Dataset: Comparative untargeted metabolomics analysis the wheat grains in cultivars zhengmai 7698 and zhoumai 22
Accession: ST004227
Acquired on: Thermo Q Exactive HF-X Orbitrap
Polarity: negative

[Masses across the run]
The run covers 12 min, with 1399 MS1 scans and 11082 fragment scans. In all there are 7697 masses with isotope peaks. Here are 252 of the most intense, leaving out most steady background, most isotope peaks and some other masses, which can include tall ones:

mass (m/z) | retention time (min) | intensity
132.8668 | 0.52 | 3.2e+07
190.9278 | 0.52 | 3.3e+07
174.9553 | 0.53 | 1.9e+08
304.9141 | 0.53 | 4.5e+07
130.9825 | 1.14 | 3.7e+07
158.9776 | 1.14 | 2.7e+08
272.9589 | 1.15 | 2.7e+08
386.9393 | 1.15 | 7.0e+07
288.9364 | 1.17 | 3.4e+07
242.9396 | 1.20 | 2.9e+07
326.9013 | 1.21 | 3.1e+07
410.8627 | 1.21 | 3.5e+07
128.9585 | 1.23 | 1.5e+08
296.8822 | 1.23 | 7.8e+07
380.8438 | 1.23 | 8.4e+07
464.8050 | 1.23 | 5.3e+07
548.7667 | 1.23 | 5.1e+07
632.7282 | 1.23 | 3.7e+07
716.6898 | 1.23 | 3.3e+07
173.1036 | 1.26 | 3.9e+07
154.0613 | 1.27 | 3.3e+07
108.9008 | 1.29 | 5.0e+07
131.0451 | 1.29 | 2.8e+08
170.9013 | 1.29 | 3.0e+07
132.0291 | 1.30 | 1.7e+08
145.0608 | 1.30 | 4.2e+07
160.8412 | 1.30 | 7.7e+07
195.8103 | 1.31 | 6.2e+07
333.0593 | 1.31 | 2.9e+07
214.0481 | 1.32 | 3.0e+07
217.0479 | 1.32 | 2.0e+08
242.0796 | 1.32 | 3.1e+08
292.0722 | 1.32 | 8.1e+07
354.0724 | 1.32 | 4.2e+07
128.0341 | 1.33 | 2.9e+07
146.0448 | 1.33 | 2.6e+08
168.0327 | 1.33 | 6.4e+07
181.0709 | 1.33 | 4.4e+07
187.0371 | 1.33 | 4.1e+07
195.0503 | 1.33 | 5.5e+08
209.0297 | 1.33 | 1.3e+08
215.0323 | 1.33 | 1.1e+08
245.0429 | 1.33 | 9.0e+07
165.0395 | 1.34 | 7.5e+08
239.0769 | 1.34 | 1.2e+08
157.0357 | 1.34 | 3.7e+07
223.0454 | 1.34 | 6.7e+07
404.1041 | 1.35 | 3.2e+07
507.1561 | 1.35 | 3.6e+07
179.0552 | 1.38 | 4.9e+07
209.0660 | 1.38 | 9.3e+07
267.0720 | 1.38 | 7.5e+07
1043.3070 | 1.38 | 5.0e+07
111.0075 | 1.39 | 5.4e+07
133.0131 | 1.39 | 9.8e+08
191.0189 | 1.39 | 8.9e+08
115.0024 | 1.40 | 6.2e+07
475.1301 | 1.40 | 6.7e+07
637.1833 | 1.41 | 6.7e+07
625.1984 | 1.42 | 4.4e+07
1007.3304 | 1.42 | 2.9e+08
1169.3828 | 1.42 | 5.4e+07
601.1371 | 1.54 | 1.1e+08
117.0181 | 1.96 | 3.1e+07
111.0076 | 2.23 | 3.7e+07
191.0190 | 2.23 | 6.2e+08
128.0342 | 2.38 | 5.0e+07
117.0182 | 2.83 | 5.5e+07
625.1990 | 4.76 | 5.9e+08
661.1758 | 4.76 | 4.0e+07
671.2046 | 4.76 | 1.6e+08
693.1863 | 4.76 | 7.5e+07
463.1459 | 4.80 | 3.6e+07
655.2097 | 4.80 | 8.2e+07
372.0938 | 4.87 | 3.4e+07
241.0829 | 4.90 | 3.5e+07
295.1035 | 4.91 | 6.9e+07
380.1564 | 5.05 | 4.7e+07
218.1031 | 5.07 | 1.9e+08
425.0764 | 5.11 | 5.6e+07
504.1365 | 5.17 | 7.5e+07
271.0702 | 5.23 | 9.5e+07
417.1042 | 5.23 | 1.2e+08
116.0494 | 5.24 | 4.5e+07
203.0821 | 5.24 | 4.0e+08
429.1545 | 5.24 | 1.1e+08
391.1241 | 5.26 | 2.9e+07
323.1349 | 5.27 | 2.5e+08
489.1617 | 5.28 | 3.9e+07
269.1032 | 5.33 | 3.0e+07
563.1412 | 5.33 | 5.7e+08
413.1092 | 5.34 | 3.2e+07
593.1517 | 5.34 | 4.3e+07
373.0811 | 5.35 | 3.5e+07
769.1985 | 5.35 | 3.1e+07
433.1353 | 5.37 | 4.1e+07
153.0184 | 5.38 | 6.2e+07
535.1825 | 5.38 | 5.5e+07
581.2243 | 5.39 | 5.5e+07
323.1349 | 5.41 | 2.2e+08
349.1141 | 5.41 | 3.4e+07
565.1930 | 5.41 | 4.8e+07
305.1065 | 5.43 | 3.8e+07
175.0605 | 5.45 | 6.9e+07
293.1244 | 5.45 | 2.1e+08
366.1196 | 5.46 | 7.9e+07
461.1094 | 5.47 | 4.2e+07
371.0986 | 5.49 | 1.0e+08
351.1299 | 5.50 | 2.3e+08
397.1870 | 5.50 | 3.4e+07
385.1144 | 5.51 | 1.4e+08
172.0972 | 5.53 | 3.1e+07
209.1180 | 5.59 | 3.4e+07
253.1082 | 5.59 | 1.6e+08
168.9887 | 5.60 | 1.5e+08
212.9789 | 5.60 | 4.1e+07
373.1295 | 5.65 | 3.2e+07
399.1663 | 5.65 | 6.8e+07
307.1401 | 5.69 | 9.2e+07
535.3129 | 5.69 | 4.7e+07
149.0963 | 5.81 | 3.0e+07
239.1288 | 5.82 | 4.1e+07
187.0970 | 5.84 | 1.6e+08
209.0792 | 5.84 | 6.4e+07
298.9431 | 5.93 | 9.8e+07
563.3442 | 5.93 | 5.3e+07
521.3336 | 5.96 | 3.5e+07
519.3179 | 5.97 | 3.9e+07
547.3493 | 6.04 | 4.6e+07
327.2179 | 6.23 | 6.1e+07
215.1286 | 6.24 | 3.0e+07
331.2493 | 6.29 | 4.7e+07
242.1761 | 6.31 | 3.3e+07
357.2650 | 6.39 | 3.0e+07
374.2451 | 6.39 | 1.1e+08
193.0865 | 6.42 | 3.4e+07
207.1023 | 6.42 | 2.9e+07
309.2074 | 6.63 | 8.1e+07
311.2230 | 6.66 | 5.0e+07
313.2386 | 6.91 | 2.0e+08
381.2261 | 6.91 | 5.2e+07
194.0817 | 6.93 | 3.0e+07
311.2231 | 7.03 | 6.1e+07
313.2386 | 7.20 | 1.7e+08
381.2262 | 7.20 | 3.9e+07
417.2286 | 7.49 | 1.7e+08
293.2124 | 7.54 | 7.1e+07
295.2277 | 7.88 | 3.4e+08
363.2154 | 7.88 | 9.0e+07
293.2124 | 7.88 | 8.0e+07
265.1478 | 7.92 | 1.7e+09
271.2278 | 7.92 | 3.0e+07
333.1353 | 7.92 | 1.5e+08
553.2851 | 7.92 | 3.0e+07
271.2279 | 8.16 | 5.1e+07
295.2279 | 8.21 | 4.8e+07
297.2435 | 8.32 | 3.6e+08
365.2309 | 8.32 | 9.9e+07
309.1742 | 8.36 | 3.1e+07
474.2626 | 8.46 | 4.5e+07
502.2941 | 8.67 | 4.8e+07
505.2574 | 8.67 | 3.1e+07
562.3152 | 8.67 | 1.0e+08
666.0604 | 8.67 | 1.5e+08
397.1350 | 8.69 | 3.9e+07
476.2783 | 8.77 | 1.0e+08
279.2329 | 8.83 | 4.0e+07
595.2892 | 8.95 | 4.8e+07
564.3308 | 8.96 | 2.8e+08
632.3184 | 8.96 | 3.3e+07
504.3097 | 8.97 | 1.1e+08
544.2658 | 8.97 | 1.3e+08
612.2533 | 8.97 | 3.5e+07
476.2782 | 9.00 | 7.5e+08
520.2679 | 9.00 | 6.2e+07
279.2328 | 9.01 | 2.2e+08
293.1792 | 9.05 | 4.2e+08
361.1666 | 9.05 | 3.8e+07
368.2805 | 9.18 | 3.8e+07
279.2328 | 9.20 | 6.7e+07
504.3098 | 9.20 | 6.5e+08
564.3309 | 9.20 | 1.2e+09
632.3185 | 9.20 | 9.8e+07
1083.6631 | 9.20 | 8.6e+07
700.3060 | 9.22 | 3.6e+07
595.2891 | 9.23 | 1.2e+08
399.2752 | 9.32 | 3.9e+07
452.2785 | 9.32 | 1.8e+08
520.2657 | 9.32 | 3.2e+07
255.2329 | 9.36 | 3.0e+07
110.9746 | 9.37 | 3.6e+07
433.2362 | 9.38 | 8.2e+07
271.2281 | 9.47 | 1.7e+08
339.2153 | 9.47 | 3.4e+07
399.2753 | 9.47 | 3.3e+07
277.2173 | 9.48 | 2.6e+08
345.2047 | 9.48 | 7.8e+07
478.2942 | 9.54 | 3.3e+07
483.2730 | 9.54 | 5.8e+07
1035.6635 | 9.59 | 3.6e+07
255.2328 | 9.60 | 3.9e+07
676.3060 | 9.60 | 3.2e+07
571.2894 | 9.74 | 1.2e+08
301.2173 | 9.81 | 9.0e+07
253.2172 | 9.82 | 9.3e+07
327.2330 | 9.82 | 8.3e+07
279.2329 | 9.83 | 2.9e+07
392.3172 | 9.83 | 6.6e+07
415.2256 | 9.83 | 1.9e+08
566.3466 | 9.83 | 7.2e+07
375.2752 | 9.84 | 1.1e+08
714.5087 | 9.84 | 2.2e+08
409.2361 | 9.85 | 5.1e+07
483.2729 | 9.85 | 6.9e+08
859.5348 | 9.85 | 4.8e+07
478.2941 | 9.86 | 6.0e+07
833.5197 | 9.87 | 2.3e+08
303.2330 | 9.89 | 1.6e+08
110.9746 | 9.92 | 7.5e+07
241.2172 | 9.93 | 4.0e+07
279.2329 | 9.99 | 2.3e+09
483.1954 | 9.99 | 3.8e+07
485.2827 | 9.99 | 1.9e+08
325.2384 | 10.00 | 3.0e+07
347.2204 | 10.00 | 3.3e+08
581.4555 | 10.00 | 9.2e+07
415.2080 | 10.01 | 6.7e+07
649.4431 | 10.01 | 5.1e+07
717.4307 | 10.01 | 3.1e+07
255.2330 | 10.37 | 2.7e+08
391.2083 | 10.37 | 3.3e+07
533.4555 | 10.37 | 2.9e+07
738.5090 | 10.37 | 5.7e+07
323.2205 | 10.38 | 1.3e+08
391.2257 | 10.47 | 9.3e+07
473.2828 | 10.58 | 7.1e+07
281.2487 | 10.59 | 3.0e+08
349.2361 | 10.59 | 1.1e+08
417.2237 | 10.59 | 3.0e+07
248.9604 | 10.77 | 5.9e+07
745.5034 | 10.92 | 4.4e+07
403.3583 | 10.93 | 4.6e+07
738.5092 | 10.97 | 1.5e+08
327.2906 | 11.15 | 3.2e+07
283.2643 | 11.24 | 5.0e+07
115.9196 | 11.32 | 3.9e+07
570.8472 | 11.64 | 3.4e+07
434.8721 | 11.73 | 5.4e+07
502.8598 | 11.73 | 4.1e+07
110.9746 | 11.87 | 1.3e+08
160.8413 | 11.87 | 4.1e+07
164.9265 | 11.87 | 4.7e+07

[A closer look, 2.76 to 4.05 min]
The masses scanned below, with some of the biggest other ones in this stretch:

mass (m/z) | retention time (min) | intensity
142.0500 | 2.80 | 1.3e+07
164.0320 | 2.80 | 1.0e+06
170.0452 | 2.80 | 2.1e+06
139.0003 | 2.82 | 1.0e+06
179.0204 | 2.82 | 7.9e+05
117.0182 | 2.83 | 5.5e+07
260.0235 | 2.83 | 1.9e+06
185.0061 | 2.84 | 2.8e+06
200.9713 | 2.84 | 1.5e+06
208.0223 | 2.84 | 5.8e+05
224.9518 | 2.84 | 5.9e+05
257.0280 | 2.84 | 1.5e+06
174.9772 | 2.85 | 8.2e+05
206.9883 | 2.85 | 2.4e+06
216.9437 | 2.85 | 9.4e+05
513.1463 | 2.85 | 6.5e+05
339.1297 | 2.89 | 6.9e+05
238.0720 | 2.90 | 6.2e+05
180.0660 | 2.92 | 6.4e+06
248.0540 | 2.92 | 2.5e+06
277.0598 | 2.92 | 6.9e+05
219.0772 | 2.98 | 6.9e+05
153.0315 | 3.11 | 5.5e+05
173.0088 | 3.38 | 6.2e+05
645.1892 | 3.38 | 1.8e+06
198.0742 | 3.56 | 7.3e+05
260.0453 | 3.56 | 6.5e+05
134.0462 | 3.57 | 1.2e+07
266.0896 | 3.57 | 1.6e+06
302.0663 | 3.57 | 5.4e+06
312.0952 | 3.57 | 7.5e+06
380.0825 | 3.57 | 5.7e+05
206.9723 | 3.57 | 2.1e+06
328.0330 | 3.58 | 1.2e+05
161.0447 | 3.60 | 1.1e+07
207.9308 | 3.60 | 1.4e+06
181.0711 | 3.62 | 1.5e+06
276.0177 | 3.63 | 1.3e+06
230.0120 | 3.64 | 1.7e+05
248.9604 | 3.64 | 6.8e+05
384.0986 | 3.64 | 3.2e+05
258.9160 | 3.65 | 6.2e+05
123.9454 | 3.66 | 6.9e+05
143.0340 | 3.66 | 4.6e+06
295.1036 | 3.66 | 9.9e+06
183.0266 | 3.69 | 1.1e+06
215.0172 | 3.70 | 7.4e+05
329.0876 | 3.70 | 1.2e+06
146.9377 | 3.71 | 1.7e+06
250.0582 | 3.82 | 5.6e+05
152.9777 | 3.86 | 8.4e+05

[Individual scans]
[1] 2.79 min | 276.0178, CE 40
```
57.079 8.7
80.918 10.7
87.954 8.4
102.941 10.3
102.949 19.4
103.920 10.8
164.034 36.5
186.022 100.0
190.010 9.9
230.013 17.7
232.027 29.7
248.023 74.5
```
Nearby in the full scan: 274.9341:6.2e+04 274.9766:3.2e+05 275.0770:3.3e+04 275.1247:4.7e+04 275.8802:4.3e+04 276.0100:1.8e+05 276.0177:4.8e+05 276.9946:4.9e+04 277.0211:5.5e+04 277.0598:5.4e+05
Ion formula probably C9H10NO7S-. (p = 0.67).
Assigned peaks: 164.034 = C8H6NO3- | 186.022 = C7H8NO3S- | 232.027 = C8H10NO5S- | 248.023 = C8H10NO6S-

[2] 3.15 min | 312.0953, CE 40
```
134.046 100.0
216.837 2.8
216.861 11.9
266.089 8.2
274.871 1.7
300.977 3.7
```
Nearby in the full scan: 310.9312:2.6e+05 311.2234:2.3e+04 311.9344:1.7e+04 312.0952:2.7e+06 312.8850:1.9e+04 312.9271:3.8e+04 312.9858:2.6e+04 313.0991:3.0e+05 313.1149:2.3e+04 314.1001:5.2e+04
Composition C11H14N5O6-; not identified further. (p = 0.99).
Assigned peaks: 134.046 = C5H4N5-

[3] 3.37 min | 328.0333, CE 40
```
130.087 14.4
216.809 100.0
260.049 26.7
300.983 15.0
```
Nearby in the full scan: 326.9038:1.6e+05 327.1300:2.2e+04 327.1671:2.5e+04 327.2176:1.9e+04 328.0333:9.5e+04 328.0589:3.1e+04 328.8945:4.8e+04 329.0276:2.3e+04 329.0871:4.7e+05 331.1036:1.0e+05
Reads as inorganic or metal-containing ion. (p = 0.65)

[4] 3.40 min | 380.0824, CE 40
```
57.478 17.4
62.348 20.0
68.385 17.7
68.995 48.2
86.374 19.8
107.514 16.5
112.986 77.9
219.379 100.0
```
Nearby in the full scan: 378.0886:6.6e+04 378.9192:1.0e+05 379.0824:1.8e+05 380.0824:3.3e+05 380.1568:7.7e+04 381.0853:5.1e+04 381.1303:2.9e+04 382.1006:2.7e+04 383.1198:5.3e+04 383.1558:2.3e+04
This mass peaks at the same time as that of scan 2, and the two masses fit one molecule, C10H13N5O4, as [M+HCOO]- there and [M+HCOO+HCOONa]- here. From this scan alone: Composition C12H13F3N5O6-; not identified further. Another ion of the same compound would help confirm this. Much of the strong signal is not assigned to this ion.

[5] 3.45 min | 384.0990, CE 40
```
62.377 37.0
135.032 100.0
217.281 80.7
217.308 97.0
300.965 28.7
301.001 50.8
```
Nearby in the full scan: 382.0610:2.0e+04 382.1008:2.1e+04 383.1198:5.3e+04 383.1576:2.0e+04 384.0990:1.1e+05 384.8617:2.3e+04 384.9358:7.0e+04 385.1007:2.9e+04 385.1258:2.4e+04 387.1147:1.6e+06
Ion formula probably C14H18N5O6S-. A better scan would help confirm this. Much of the strong signal is not assigned to this ion.

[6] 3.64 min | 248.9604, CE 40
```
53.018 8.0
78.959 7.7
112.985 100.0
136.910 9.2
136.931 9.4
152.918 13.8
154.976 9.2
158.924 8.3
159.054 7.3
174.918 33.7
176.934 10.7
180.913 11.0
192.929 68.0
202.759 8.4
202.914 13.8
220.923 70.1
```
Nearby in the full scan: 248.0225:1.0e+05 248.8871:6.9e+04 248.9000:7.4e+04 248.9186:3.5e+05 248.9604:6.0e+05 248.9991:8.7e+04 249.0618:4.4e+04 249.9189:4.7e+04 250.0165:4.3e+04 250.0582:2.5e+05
Reads as inorganic or metal-containing ion. (p = 0.80) The spectrum may be mixed.

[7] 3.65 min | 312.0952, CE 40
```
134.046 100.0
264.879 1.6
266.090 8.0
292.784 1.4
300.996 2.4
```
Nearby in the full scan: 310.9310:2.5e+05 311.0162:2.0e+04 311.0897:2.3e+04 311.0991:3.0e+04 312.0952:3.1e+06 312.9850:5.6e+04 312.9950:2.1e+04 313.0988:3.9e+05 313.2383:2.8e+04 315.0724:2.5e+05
Composition C11H14N5O6-; not identified further. (p = 1.00).
Assigned peaks: 134.046 = C5H4N5-

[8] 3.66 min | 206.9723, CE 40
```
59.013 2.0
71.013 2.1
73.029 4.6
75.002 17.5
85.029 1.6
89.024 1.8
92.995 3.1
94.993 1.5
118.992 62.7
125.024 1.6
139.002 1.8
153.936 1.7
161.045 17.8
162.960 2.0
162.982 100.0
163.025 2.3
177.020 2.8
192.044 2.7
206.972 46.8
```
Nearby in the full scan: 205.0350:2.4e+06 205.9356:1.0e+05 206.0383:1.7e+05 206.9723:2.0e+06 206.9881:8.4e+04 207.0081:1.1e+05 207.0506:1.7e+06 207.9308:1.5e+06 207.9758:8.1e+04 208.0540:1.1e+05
Losses from the precursor: CO2 to 162.982. Formula: undetermined. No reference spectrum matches. The spectrum may be mixed.

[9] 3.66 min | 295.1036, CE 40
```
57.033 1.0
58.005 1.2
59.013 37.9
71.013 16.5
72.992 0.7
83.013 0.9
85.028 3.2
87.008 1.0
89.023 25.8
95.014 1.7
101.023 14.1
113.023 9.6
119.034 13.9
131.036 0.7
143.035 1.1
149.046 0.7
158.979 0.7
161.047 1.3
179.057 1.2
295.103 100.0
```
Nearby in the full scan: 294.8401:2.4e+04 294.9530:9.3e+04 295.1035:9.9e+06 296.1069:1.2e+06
Ion C11H19O9-, likely [M-H]- of C11H20O9; structure open. (p = 0.99).
Assigned peaks: 59.013 = C2H3O2- | 71.013 = C3H3O2- | 85.028 = C4H5O2- | 89.023 = C3H5O3- | 95.014 = C5H3O2- | 101.023 = C4H5O3- | 113.023 = C5H5O3- | 119.034 = C4H7O4- | 295.103 = precursor

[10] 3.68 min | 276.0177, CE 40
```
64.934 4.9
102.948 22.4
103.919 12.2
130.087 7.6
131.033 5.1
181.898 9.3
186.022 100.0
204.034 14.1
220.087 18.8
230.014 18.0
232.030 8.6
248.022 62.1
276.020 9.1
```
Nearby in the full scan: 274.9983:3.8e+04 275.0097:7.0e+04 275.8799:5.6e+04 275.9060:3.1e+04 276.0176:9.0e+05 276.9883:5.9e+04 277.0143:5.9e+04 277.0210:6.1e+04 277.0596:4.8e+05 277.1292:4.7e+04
Candidate ion formulas, none certain: C9H10NO7S- 0.36. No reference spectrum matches.

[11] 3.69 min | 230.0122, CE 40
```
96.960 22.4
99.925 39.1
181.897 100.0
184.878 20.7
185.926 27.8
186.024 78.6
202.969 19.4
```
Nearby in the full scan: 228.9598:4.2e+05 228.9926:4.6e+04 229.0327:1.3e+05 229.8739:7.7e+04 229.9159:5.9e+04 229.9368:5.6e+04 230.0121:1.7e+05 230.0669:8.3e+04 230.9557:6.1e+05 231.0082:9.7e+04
Reads as inorganic or metal-containing ion. (p = 0.80) The spectrum may be mixed.

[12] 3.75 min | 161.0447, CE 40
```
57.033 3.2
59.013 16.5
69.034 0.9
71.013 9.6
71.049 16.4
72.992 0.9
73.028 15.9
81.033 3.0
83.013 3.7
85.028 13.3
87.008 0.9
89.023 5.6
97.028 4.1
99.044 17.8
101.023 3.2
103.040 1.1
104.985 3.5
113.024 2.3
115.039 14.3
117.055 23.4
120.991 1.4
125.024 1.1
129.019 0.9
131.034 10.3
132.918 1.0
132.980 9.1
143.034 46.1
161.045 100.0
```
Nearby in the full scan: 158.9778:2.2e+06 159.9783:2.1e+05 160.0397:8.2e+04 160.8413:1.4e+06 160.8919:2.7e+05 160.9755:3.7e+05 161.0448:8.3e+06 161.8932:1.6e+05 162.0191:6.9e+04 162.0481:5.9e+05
Composition C6H9O5-; not identified further. (p = 1.00). Class: Fatty Acyls.
Assigned peaks: 57.033 = C3H5O- | 59.013 = C2H3O2- | 71.013 = C3H3O2- | 71.049 = C4H7O- | 73.028 = C3H5O2- | 81.033 = C5H5O- | 83.013 = C4H3O2- | 85.028 = C4H5O2- | 89.023 = C3H5O3- | 97.028 = C5H5O2- | 99.044 = C5H7O2- | 101.023 = C4H5O3- | 113.024 = C5H5O3- | 115.039 = C5H7O3- | 117.055 = C5H9O3- | 131.034 = C5H7O4- | 143.034 = C6H7O4- | 161.045 = precursor

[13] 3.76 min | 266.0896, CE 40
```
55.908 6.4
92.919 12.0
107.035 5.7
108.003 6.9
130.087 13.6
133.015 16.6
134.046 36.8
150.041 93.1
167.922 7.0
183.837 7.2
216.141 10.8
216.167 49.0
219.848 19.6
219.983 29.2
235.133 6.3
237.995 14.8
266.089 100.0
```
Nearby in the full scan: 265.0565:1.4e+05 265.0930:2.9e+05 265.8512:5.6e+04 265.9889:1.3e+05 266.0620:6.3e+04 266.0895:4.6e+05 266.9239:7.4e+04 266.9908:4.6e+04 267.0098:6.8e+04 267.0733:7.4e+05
This mass peaks at the same time as that of scan 2, and together they fit one molecule, C10H13N5O4, as [M+HCOO]- there and [M-H]- here. So this ion is probably C10H12N5O4-.

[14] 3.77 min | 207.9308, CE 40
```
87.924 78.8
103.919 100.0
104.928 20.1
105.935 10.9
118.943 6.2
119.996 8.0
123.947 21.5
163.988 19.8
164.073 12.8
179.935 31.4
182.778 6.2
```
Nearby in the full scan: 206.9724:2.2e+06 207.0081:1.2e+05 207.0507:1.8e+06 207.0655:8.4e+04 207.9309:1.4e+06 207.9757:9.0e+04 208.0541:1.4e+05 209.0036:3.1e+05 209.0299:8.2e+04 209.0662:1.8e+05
Reads as inorganic or metal-containing ion. (p = 0.80)

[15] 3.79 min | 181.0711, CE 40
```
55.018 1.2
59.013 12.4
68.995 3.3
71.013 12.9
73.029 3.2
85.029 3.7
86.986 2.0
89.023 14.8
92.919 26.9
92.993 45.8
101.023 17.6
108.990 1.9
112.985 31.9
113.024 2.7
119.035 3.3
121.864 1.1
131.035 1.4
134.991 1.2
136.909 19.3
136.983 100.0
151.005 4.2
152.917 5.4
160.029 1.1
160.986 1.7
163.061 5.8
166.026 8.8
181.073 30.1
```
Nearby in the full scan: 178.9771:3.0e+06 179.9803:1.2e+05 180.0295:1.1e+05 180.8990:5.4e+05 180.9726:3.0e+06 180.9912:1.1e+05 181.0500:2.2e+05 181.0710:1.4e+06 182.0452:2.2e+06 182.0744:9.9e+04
Composition C6H13O6-; not identified further. A better scan would help confirm this. Much of the strong signal is not assigned to this ion. The spectrum may be mixed.

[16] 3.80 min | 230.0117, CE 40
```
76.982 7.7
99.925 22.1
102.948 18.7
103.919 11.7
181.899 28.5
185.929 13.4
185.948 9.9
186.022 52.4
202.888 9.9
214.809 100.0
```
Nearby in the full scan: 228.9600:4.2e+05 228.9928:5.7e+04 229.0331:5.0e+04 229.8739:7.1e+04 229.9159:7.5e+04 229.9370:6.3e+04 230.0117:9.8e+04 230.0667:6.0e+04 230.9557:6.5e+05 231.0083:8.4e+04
Reads as inorganic or metal-containing ion. (p = 0.65) The spectrum may be mixed.

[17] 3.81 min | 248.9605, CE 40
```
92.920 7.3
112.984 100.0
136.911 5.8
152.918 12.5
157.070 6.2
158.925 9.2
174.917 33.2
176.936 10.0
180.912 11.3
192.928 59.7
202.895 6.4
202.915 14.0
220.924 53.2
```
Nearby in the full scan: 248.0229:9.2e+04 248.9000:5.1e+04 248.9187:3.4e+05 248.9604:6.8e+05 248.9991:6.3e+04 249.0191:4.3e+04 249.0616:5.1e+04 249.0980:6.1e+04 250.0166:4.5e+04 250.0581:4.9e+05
Reads as inorganic or metal-containing ion. (p = 0.80)

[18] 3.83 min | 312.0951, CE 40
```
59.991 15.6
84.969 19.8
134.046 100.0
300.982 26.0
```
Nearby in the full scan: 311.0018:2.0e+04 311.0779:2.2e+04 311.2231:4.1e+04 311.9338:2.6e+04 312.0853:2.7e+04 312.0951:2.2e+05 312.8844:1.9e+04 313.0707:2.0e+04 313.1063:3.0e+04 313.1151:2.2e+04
Appears at about the same time as scan 13, and together they fit one molecule, C10H13N5O4, as [M-H]- there and [M+HCOO]- here. So this ion is probably C11H14N5O6-.
Assigned peaks: 134.046 = C5H4N5-

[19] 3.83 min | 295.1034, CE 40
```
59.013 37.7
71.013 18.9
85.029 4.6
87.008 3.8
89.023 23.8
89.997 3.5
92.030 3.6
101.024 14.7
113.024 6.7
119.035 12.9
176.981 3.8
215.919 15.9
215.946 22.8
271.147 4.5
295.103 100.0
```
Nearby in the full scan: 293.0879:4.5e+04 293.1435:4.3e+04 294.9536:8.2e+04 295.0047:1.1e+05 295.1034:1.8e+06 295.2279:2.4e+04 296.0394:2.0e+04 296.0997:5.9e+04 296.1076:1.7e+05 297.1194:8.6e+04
Ion C11H19O9-, likely [M-H]- of C11H20O9; structure open. (p = 0.95).
Assigned peaks: 59.013 = C2H3O2- | 71.013 = C3H3O2- | 85.029 = C4H5O2- | 87.008 = C3H3O3- | 89.023 = C3H5O3- | 101.024 = C4H5O3- | 113.024 = C5H5O3- | 119.035 = C4H7O4- | 295.103 = precursor

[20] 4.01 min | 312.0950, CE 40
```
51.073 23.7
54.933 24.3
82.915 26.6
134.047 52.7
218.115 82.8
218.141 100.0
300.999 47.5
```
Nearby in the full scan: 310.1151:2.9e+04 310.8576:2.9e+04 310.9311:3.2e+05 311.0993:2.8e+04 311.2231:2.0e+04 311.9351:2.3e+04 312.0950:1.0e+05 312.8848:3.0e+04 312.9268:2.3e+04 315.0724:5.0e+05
This mass peaks at the same time as that of scan 13, and together they fit one molecule, C10H13N5O4, as [M-H]- there and [M+HCOO]- here. The ion is then C11H14N5O6-.

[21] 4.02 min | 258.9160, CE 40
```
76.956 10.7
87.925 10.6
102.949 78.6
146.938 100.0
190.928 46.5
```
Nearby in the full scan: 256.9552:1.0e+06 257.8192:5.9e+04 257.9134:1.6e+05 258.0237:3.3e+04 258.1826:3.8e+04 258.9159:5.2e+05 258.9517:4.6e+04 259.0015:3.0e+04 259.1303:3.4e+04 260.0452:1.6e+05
Reads as inorganic or metal-containing ion. (p = 0.80)

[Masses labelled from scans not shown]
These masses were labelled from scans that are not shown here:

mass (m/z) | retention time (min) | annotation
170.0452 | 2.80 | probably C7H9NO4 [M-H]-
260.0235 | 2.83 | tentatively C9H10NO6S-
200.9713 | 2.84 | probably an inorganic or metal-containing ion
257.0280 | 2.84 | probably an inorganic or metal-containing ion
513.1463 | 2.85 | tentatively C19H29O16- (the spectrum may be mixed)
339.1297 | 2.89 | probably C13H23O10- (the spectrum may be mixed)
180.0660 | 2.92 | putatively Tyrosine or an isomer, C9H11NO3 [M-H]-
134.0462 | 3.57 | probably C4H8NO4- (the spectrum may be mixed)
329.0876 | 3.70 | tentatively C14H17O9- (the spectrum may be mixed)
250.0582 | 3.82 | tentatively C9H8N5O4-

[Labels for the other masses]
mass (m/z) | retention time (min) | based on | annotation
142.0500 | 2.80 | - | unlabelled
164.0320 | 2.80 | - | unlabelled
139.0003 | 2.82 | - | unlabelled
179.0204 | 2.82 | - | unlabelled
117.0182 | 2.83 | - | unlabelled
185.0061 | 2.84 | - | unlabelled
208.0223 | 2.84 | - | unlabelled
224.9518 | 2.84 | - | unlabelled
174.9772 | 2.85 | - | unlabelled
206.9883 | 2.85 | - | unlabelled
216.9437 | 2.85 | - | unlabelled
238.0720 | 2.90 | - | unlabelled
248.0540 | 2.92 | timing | probably [M-H+HCOONa]- of the molecule that gives 180.0660 (putatively Tyrosine or an isomer)
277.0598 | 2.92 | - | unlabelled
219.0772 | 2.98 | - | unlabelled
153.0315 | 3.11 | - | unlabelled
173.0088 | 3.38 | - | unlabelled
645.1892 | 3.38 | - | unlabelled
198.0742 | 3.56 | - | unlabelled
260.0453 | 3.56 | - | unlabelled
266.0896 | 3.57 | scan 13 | probably C10H13N5O4 [M-H]-
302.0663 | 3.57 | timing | probably [M+Cl]- of the molecule that gives 266.0896 (C10H13N5O4)
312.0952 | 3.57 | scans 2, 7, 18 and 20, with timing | probably [M+HCOO]- of the molecule that gives 266.0896 (C10H13N5O4)
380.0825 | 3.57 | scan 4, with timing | probably [M+CF3COO]- of the molecule that gives 266.0896 (C10H13N5O4)
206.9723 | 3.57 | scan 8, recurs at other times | unlabelled (perhaps background, or a peak's tail)
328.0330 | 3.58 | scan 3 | probably an inorganic or metal-containing ion
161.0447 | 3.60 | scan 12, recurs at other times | C6H9O5- (perhaps background, or a peak's tail)
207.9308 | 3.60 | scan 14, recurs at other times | probably an inorganic or metal-containing ion (perhaps background, or a peak's tail)
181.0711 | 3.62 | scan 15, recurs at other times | probably C6H13O6- (the spectrum may be mixed) (perhaps background, or a peak's tail)
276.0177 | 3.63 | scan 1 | tentatively C9H10NO7S-
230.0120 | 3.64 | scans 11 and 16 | probably an inorganic or metal-containing ion
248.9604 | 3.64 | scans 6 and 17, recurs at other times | probably an inorganic or metal-containing ion (perhaps background, or a peak's tail)
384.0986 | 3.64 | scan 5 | tentatively C14H18N5O6S- (the spectrum may be mixed)
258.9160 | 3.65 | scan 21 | probably an inorganic or metal-containing ion
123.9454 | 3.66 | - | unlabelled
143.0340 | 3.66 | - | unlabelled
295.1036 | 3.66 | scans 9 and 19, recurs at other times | probably C11H20O9 [M-H]- (perhaps background, or a peak's tail)
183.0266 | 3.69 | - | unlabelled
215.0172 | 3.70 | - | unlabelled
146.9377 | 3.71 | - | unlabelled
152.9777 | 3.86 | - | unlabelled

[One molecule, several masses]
- At 2.92 min, 2 masses probably come from one molecule, putatively Tyrosine or an isomer (C9H11NO3): 180.0660 [M-H]- and 248.0540 [M-H+HCOONa]-.
- At 3.57 min, 4 masses probably come from one molecule, C10H13N5O4: 266.0896 [M-H]-, 312.0952 [M+HCOO]-, 302.0663 [M+Cl]- and 380.0825 [M+CF3COO]-.